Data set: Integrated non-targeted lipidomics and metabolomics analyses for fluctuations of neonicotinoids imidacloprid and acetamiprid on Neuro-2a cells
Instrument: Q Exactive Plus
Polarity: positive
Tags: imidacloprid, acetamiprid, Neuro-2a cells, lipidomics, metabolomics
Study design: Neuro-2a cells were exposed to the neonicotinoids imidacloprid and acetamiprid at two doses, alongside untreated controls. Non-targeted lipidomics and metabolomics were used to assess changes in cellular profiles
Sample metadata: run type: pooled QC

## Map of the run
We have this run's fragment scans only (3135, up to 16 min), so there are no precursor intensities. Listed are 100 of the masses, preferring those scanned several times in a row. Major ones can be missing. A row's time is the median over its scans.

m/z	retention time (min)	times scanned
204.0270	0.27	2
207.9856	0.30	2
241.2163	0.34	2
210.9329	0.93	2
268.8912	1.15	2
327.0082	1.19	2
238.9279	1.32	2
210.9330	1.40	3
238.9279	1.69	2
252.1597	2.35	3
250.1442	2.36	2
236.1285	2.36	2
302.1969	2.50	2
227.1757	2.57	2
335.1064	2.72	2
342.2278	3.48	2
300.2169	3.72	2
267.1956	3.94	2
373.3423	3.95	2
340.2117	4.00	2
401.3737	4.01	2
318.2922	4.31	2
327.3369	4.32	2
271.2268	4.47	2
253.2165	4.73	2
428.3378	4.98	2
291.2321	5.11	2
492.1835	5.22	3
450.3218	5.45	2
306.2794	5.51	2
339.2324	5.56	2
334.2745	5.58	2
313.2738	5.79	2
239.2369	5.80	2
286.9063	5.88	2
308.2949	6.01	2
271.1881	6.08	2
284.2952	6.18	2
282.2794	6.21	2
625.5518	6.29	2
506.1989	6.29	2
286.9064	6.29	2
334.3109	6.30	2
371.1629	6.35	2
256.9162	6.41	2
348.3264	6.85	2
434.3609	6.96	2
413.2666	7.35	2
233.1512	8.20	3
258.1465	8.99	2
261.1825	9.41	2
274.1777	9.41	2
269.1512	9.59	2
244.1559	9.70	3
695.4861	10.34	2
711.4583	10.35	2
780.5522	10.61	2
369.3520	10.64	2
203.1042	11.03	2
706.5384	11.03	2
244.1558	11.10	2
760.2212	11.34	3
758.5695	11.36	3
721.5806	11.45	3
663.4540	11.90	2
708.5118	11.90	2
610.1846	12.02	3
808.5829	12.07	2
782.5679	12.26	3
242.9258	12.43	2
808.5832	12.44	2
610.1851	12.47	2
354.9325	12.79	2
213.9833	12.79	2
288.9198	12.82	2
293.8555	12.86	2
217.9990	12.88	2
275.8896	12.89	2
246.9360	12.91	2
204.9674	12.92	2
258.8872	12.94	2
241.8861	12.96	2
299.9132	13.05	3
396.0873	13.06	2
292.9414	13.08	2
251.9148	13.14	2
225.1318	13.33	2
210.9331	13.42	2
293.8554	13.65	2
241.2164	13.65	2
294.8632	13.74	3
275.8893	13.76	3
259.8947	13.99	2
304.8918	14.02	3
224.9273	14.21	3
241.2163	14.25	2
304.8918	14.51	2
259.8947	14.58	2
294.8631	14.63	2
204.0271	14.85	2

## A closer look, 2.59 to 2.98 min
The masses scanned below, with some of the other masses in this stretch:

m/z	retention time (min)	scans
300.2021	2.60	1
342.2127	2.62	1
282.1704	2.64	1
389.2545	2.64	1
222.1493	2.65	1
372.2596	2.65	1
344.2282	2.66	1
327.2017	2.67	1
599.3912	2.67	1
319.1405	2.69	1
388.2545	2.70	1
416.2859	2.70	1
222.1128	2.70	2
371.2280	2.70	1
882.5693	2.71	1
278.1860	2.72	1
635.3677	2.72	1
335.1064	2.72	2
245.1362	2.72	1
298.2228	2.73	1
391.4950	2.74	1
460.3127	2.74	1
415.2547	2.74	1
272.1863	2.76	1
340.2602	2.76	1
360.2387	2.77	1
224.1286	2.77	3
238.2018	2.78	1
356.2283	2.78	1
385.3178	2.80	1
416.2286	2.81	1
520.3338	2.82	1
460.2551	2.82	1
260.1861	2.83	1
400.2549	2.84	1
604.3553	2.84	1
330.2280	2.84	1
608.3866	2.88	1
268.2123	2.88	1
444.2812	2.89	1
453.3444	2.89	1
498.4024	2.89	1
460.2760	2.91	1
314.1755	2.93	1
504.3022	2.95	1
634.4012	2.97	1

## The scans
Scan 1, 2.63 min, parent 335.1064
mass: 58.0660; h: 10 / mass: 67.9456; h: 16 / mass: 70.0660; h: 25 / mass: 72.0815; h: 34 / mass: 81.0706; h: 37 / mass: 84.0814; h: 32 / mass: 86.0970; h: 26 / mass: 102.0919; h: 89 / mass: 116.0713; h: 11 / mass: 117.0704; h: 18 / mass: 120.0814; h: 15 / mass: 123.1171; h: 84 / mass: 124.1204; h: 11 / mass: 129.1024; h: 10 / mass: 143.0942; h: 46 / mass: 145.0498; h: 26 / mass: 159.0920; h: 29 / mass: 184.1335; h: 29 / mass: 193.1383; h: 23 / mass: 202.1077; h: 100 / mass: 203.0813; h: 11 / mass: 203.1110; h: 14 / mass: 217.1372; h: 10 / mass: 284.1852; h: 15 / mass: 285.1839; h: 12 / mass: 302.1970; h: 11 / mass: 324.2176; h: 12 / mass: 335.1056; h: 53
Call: Best ion formula, uncertain: C16H19N2O4S+. A better scan would help confirm this. Confidence 0.87.
Peak assignments: 58.0660: C3H8N+; 70.0660: C4H8N+; 72.0815: C4H10N+; 81.0706: C6H9+; 84.0814: C5H10N+; 86.0970: C5H12N+; 102.0919: C5H12NO+; 116.0713: C5H10NO2+; 117.0704: C9H9+; 120.0814: C8H10N+; 123.1171: C9H15+; 129.1024: C6H13N2O+; 145.0498: C6H9O4+; 159.0920: C10H11N2+; 203.0813: C11H11N2O2+; 335.1056: precursor

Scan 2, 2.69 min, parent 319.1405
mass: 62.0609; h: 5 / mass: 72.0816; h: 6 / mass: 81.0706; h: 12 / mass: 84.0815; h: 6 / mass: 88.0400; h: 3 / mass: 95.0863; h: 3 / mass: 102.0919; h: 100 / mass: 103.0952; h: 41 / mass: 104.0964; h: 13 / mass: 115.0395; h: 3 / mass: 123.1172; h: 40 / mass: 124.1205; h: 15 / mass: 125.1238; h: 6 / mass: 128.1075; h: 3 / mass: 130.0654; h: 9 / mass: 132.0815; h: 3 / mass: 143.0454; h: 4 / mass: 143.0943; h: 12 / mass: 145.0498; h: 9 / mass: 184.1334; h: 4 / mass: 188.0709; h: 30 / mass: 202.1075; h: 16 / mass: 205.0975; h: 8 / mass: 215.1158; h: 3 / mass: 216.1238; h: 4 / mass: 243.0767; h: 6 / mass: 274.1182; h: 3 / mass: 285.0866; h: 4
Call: [M+H]+ of C15H18N4O4; a weak lead is Asn-Trp, NC(=O)CC(N)C(=O)NC(Cc1c[nH]c2ccccc12)C(=O)O or something close to it. Confidence 0.67. Likely class: Carboxylic acids and derivatives. A better scan would help confirm this.
Peak assignments: 62.0609: C2H8NO+; 72.0816: C4H10N+; 81.0706: C6H9+; 84.0815: C5H10N+; 102.0919: C5H12NO+; 123.1172: C9H15+; 130.0654: C9H8N+; 145.0498: C6H9O4+; 188.0709: C11H10NO2+; 202.1075: C9H16NO4+; 205.0975: C11H13N2O2+; 243.0767: C13H11N2O3+

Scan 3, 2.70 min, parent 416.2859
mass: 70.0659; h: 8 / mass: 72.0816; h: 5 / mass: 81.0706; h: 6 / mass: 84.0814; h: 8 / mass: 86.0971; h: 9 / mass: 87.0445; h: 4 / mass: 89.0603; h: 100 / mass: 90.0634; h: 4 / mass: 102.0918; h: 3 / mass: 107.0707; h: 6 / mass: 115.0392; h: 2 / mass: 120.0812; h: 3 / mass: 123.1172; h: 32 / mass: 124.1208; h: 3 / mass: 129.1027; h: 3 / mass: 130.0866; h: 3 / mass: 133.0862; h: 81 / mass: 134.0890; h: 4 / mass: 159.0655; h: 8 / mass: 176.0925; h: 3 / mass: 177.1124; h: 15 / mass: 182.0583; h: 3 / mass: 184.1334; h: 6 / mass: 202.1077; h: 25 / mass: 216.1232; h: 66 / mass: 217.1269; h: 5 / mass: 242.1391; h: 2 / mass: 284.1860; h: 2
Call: By mass alone: 133.0862 C6H13O3+, 123.1172 C9H15+, 107.0707 C4H11O3+, 89.0603 C4H9O2+, 86.0971 C5H12N+, 84.0814 C5H10N+, 81.0706 C6H9+, 70.0659 C4H8N+.

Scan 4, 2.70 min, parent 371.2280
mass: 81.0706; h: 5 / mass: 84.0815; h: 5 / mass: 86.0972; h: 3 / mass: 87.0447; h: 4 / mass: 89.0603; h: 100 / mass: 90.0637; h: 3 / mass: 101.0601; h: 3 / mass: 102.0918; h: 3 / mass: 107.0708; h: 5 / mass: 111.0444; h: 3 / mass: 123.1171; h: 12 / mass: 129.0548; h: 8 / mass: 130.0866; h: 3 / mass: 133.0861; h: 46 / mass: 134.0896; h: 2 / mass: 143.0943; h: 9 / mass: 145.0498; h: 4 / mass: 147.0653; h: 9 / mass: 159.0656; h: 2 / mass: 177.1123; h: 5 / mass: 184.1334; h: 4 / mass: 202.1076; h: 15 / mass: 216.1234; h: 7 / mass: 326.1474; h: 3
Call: [M+H]+ of C16H34O9, probably Octaethylene glycol, OCCOCCOCCOCCOCCOCCOCCOCCO. Confidence 0.85.
Structure candidates for C16H34O9 [M+H]+, most likely first: Octaethylene glycol, OCCOCCOCCOCCOCCOCCOCCOCCO: 0.85; other: 0.15
Peak assignments: 81.0706: C6H9+; 87.0447: C4H7O2+; 89.0603: C4H9O2+ (*CCOCCO); 107.0708: C4H11O3+ (*OCCOCCO); 123.1171: C9H15+; 129.0548: C6H9O3+; 133.0861: C6H13O3+ (*CCOCCOCCO); 147.0653: C6H11O4+; 177.1123: C8H17O4+ (*CCOCCOCCOCCO)

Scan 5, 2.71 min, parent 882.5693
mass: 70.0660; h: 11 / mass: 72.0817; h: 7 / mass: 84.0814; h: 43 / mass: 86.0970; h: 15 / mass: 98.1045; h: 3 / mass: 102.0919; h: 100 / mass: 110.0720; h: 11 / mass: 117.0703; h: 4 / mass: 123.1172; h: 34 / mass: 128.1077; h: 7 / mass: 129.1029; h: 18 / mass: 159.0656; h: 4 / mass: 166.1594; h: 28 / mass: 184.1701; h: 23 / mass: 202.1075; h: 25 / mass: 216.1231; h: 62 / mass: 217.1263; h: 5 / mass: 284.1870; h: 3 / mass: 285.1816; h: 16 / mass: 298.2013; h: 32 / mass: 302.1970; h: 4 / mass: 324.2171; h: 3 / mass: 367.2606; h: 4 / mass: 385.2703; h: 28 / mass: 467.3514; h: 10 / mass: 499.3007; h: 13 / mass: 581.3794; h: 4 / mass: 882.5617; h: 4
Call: By mass alone: 166.1594 C11H20N+, 129.1029 C6H13N2O+, 128.1077 C7H14NO+, 123.1172 C9H15+, 110.0720 C5H8N3+, 102.0919 C5H12NO+, 86.0970 C5H12N+, 84.0814 C5H10N+.

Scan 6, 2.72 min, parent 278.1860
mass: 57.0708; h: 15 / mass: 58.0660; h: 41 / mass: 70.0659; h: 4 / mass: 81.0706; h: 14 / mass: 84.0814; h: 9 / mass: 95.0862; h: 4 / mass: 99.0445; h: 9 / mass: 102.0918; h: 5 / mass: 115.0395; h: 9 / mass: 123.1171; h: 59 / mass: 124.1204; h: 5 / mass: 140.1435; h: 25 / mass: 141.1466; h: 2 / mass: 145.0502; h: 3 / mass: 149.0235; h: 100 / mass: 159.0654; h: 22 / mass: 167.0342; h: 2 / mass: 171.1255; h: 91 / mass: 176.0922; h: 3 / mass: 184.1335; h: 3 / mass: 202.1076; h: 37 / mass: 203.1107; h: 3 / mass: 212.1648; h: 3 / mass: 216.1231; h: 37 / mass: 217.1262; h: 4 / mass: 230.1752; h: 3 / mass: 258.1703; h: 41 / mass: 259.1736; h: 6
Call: By mass alone: 140.1435 C9H18N+, 123.1171 C9H15+, 102.0918 C5H12NO+, 99.0445 C5H7O2+, 84.0814 C5H10N+, 81.0706 C6H9+.

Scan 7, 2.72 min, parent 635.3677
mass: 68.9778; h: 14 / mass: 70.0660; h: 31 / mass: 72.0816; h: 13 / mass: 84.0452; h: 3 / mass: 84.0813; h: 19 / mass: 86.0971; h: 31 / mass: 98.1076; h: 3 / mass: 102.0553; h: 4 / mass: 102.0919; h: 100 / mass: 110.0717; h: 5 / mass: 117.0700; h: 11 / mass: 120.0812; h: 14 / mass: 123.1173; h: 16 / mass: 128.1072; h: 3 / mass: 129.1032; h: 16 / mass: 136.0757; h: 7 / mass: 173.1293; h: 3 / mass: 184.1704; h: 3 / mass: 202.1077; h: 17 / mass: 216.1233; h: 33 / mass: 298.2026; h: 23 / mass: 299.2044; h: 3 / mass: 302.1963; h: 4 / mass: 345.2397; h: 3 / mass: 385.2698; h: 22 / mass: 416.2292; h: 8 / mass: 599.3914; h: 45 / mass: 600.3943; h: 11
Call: Mass differences fit HCl to 599.3914. By mass alone: 129.1032 C6H13N2O+, 123.1173 C9H15+, 120.0812 C8H10N+, 117.0700 C9H9+, 102.0919 C5H12NO+, 86.0971 C5H12N+, 84.0813 C5H10N+, 72.0816 C4H10N+, 70.0660 C4H8N+.

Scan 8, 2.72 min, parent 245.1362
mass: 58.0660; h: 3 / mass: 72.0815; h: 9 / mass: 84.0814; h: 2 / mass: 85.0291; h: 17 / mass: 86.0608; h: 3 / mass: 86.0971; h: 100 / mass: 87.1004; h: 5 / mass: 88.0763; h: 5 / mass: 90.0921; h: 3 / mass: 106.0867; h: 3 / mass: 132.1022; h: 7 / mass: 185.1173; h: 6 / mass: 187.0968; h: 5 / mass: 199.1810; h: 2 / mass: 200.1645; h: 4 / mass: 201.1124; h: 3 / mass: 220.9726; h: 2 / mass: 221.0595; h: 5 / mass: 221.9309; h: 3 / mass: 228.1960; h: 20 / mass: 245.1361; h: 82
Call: By mass alone: 86.0971 C5H12N+, 72.0815 C4H10N+.

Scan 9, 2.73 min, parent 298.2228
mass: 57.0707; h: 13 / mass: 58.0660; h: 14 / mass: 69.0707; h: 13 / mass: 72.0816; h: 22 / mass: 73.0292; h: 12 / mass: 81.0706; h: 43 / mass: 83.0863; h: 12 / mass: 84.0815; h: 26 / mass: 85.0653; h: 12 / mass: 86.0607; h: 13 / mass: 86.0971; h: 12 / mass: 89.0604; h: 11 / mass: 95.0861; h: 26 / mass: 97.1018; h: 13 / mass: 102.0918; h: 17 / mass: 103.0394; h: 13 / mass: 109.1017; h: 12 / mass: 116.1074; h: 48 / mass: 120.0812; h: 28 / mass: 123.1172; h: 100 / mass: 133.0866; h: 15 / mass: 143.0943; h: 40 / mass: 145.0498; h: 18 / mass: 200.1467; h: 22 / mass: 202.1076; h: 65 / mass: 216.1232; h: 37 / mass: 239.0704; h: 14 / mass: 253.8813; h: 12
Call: Best ion formula, uncertain: C13H32NO6+. The call may need more than this one scan. Confidence 0.61.
Peak assignments: 57.0707: C4H9+; 69.0707: C5H9+; 73.0292: C3H5O2+; 81.0706: C6H9+; 83.0863: C6H11+; 85.0653: C5H9O+; 89.0604: C4H9O2+; 95.0861: C7H11+; 97.1018: C7H13+; 103.0394: C4H7O3+; 109.1017: C8H13+; 123.1172: C9H15+; 133.0866: C6H13O3+; 145.0498: C6H9O4+

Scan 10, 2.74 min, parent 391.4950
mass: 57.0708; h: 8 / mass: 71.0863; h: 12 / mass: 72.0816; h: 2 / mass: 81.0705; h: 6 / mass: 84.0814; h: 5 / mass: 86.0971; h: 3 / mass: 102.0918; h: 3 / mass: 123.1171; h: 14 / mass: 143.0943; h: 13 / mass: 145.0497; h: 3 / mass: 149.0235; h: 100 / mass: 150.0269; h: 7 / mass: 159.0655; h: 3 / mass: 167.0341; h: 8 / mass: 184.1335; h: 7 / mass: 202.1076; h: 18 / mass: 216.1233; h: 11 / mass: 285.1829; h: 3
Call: By mass alone: 123.1171 C9H15+, 81.0705 C6H9+, 71.0863 C5H11+.

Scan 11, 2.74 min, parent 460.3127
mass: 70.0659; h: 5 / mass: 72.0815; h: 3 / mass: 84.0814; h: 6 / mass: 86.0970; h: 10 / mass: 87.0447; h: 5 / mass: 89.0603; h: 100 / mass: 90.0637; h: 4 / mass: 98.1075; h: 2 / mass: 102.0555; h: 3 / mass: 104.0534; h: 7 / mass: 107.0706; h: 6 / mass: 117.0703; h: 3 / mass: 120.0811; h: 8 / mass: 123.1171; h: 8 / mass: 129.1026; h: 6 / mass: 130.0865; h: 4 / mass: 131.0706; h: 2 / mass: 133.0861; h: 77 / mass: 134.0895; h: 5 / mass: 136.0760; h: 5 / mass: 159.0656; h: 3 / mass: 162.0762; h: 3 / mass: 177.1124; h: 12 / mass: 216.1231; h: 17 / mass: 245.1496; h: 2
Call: C20H46NO10+; most likely C20H42O10 as [M+NH4]+. No structure assigned. Confidence 0.78.
Peak assignments: 87.0447: C4H7O2+; 89.0603: C4H9O2+; 107.0706: C4H11O3+; 123.1171: C9H15+; 133.0861: C6H13O3+; 177.1124: C8H17O4+; 216.1231: C10H18NO4+

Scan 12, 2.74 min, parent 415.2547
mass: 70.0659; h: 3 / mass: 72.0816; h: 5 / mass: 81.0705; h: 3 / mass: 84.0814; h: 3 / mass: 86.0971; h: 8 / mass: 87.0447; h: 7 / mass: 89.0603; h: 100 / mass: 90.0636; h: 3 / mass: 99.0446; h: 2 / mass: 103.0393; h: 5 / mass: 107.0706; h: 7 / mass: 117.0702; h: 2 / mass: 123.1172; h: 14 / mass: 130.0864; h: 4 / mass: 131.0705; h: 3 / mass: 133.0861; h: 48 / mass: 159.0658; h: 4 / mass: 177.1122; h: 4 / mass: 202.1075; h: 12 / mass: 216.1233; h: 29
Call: [M+H]+ of C18H38O10, probably Nonaethylene glycol, OCCOCCOCCOCCOCCOCCOCCOCCOCCO. Confidence 0.85.
Structure candidates for C18H38O10 [M+H]+, most likely first: Nonaethylene glycol, OCCOCCOCCOCCOCCOCCOCCOCCOCCO: 0.85; other: 0.15
Peak assignments: 87.0447: C4H7O2+; 89.0603: C4H9O2+ (*CCOCCO); 103.0393: C4H7O3+; 107.0706: C4H11O3+ (*OCCOCCO); 123.1172: C9H15+; 133.0861: C6H13O3+ (*CCOCCOCCO); 177.1122: C8H17O4+ (*CCOCCOCCOCCO)

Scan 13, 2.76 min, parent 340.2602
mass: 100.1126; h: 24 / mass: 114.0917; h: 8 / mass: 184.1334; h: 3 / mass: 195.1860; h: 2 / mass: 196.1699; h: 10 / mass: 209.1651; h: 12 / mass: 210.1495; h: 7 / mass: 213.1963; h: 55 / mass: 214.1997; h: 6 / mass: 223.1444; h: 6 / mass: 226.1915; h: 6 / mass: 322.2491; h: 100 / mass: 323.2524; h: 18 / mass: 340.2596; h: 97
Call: C18H34N3O3+; most likely C18H33N3O3 as [M+H]+. No structure assigned. Confidence 0.90.
Structure candidates for C18H33N3O3 [M+H]+, most likely first: O=C1CCCCCNC(=O)CCCCC(=O)NCCCCCCN1 (in silico): 0.17; O=C1CCCCCNC(=O)CCCCCNC(=O)CCCCCN1: 0.12; other: 0.71
Peak assignments: 100.1126: C6H14N+; 114.0917: C6H12NO+; 196.1699: C12H22NO+; 209.1651: C12H21N2O+; 210.1495: C12H20NO2+; 213.1963: C12H25N2O+; 223.1444: C12H19N2O2+; 226.1915: C12H24N3O+; 322.2491: C18H32N3O2+; 340.2596: precursor

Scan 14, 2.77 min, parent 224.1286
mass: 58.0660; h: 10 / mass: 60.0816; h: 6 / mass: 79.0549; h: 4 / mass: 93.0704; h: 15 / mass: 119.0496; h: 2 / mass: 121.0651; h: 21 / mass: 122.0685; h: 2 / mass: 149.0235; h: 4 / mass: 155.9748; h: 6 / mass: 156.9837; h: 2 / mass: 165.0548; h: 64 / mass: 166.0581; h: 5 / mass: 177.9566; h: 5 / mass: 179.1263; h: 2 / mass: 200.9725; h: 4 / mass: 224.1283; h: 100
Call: Composition C12H18NO3+; not identified further. Confidence 1.00.
Peak assignments: 58.0660: C3H8N+; 60.0816: C3H10N+; 79.0549: C6H7+; 93.0704: C7H9+; 121.0651: C8H9O+; 165.0548: C9H9O3+; 224.1283: precursor

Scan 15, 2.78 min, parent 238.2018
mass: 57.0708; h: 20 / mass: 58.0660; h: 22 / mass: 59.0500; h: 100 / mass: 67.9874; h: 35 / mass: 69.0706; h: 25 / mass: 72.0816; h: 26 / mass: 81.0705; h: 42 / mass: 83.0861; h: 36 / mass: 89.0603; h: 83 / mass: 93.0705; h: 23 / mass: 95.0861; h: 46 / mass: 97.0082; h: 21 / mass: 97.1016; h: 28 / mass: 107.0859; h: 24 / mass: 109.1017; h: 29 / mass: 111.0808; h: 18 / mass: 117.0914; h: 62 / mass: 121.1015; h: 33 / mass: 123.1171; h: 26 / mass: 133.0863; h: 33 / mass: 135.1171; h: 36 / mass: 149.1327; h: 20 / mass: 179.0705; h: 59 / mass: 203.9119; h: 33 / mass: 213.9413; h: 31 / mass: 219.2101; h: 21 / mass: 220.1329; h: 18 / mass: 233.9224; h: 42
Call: Not annotated.

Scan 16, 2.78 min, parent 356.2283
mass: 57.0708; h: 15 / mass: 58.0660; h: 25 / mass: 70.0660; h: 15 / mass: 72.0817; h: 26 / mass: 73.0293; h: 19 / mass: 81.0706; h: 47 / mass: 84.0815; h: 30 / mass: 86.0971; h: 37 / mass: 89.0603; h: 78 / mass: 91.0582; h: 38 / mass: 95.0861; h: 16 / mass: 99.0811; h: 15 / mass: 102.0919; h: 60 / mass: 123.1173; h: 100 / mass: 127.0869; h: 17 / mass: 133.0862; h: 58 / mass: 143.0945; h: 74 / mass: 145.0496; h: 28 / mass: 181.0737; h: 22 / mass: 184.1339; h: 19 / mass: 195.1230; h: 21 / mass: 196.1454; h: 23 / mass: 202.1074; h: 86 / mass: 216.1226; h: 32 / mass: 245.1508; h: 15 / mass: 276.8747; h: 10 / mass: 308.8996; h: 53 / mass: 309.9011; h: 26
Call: Best ion formula, uncertain: C15H34NO8+. The call may need more than this one scan. Confidence 0.53.
Peak assignments: 57.0708: C4H9+; 73.0293: C3H5O2+; 81.0706: C6H9+; 89.0603: C4H9O2+; 95.0861: C7H11+; 99.0811: C6H11O+; 123.1173: C9H15+; 133.0862: C6H13O3+; 145.0496: C6H9O4+; 181.0737: C9H11NO3+•; 184.1339: C10H18NO2+; 195.1230: C8H19O5+

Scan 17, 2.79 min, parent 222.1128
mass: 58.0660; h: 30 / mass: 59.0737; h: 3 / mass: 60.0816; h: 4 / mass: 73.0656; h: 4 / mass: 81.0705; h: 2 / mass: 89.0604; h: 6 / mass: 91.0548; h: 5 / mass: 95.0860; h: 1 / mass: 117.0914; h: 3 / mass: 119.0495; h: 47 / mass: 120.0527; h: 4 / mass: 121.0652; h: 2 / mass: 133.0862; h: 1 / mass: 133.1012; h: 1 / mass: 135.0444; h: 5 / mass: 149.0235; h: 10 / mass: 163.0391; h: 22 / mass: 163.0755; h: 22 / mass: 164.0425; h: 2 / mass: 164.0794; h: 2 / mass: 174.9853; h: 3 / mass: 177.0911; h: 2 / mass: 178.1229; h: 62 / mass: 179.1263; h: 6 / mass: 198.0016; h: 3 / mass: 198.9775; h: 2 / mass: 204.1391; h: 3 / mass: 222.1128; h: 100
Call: Composition C12H16NO3+; not identified further. Confidence 1.00.
Structure candidates for C12H16NO3 [M]+, most likely first: C[N+](C)(C)CC(=O)c1ccc(C(=O)O)cc1 (in silico): 0.09; C[N+](C)(C)C(C(=O)O)C(=O)c1ccccc1 (in silico): 0.07; other: 0.84
Peak assignments: 58.0660: C3H8N+; 60.0816: C3H10N+; 73.0656: C4H9O+; 91.0548: C7H7+; 117.0914: C6H13O2+; 119.0495: C8H7O+; 135.0444: C8H7O2+; 149.0235: C8H5O3+; 163.0391: C9H7O3+; 163.0755: C10H11O2+; 178.1229: C11H16NO+; 222.1128: precursor

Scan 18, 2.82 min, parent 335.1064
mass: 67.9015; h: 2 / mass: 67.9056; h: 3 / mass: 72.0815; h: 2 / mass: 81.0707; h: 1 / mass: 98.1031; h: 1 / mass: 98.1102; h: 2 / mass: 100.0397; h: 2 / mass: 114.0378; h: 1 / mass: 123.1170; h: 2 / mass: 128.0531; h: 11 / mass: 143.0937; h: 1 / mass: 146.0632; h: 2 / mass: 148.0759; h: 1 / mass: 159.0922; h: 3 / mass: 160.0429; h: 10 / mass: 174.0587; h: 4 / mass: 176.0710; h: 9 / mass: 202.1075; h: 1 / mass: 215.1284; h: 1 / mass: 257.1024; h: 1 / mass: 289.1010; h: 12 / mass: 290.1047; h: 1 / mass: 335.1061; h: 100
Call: Level 3: C16H18N2O4S | [M+H]+ | Penicillin G or isomer | C1(C(=O)O)N2C(=O)C(NC(=O)Cc3ccccc3)C2SC1(C)C.
Peak assignments: 100.0397: C4H6NO2+; 128.0531: C6H10NS+; 146.0632: C6H12NOS+; 148.0759: C9H10NO+; 159.0922: C10H11N2+; 160.0429: C6H10NO2S+; 174.0587: C7H12NO2S+; 176.0710: C10H10NO2+; 289.1010: C15H17N2O2S+; 335.1061: precursor

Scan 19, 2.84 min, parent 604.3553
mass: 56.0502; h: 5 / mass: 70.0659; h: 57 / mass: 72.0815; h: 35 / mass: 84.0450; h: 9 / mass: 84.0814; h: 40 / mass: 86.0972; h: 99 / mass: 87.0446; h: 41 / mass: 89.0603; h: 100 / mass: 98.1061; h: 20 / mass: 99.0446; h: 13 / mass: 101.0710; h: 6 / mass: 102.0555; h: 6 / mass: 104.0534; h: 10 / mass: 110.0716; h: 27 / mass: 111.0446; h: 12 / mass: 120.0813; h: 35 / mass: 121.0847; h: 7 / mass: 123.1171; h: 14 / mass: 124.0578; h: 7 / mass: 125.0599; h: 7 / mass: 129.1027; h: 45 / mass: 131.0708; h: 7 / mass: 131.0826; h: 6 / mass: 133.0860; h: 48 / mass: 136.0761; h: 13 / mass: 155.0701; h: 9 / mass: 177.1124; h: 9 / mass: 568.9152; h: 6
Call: Best ion formula, uncertain: C26H54NO14+. Confidence 0.81.
Peak assignments: 87.0446: C4H7O2+; 89.0603: C4H9O2+; 99.0446: C5H7O2+; 111.0446: C6H7O2+; 123.1171: C9H15+; 125.0599: C7H9O2+; 131.0708: C6H11O3+; 133.0860: C6H13O3+; 155.0701: C8H11O3+; 177.1124: C8H17O4+

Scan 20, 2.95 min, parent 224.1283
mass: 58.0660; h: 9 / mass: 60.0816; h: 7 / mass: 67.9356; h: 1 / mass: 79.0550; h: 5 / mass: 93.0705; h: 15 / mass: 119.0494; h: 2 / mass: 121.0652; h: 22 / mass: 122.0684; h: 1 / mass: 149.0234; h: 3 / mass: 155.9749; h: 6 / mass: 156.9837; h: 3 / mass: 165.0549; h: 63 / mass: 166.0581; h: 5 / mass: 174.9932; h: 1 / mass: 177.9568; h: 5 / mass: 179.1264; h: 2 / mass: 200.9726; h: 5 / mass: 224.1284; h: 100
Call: Composition C12H18NO3+; not identified further. Confidence 1.00.
Peak assignments: 58.0660: C3H8N+; 60.0816: C3H10N+; 79.0550: C6H7+; 93.0705: C7H9+; 121.0652: C8H9O+; 165.0549: C9H9O3+; 224.1284: precursor

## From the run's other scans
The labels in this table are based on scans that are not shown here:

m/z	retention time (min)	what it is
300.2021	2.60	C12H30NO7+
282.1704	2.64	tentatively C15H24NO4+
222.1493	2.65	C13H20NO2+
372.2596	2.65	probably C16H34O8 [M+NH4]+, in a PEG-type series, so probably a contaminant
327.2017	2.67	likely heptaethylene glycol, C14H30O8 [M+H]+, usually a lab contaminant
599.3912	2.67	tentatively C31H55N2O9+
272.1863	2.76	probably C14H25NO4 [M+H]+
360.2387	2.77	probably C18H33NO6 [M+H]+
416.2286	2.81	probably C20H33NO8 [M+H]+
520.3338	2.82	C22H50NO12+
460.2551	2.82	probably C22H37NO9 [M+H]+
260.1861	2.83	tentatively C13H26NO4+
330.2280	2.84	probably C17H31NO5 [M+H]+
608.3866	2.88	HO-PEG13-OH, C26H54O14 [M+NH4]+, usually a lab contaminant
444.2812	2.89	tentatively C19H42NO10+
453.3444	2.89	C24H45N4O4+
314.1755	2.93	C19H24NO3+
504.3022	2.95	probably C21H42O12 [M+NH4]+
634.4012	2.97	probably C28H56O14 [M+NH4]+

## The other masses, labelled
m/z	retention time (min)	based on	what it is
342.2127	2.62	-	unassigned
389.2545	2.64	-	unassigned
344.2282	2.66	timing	probably [M+NH4]+ of the molecule that gives 327.2017 (likely heptaethylene glycol), usually a lab contaminant
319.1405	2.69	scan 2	tentatively Asn-Trp or an isomer, C15H18N4O4 [M+H]+
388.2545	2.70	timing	probably [M+NH4]+ of the molecule that gives 371.2280 (likely Octaethylene glycol), usually a lab contaminant
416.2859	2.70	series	likely a PEG-type polymer or detergent, in a series 44.026 Da apart in neutral mass
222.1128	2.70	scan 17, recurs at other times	C12H16NO3+ (perhaps background, or a peak's tail)
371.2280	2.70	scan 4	likely Octaethylene glycol, C16H34O9 [M+H]+, usually a lab contaminant
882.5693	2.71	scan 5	unassigned
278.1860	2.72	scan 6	unassigned
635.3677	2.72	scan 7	unassigned
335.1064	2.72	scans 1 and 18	tentatively Penicillin G or an isomer, C16H18N2O4S [M+H]+
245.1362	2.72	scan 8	unassigned
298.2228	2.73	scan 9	tentatively C13H32NO6+
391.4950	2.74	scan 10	unassigned
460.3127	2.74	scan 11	probably C20H42O10 [M+NH4]+, in a PEG-type series, so probably a contaminant
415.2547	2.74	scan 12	likely Nonaethylene glycol, C18H38O10 [M+H]+, usually a lab contaminant
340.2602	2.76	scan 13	probably C18H33N3O3 [M+H]+
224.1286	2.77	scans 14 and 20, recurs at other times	C12H18NO3+ (perhaps background, or a peak's tail)
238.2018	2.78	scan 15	unassigned
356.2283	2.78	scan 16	tentatively C15H34NO8+
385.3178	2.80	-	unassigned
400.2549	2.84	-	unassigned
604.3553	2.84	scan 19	tentatively C26H54NO14+
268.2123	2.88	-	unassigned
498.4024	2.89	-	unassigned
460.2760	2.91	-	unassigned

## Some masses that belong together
- At 2.67 min, 2 masses probably come from one molecule, likely heptaethylene glycol (C14H30O8), usually a lab contaminant: 327.2017 [M+H]+ and 344.2282 [M+NH4]+.
- At 2.70 min, 2 masses probably come from one molecule, likely Octaethylene glycol (C16H34O9), usually a lab contaminant: 371.2280 [M+H]+ and 388.2545 [M+NH4]+.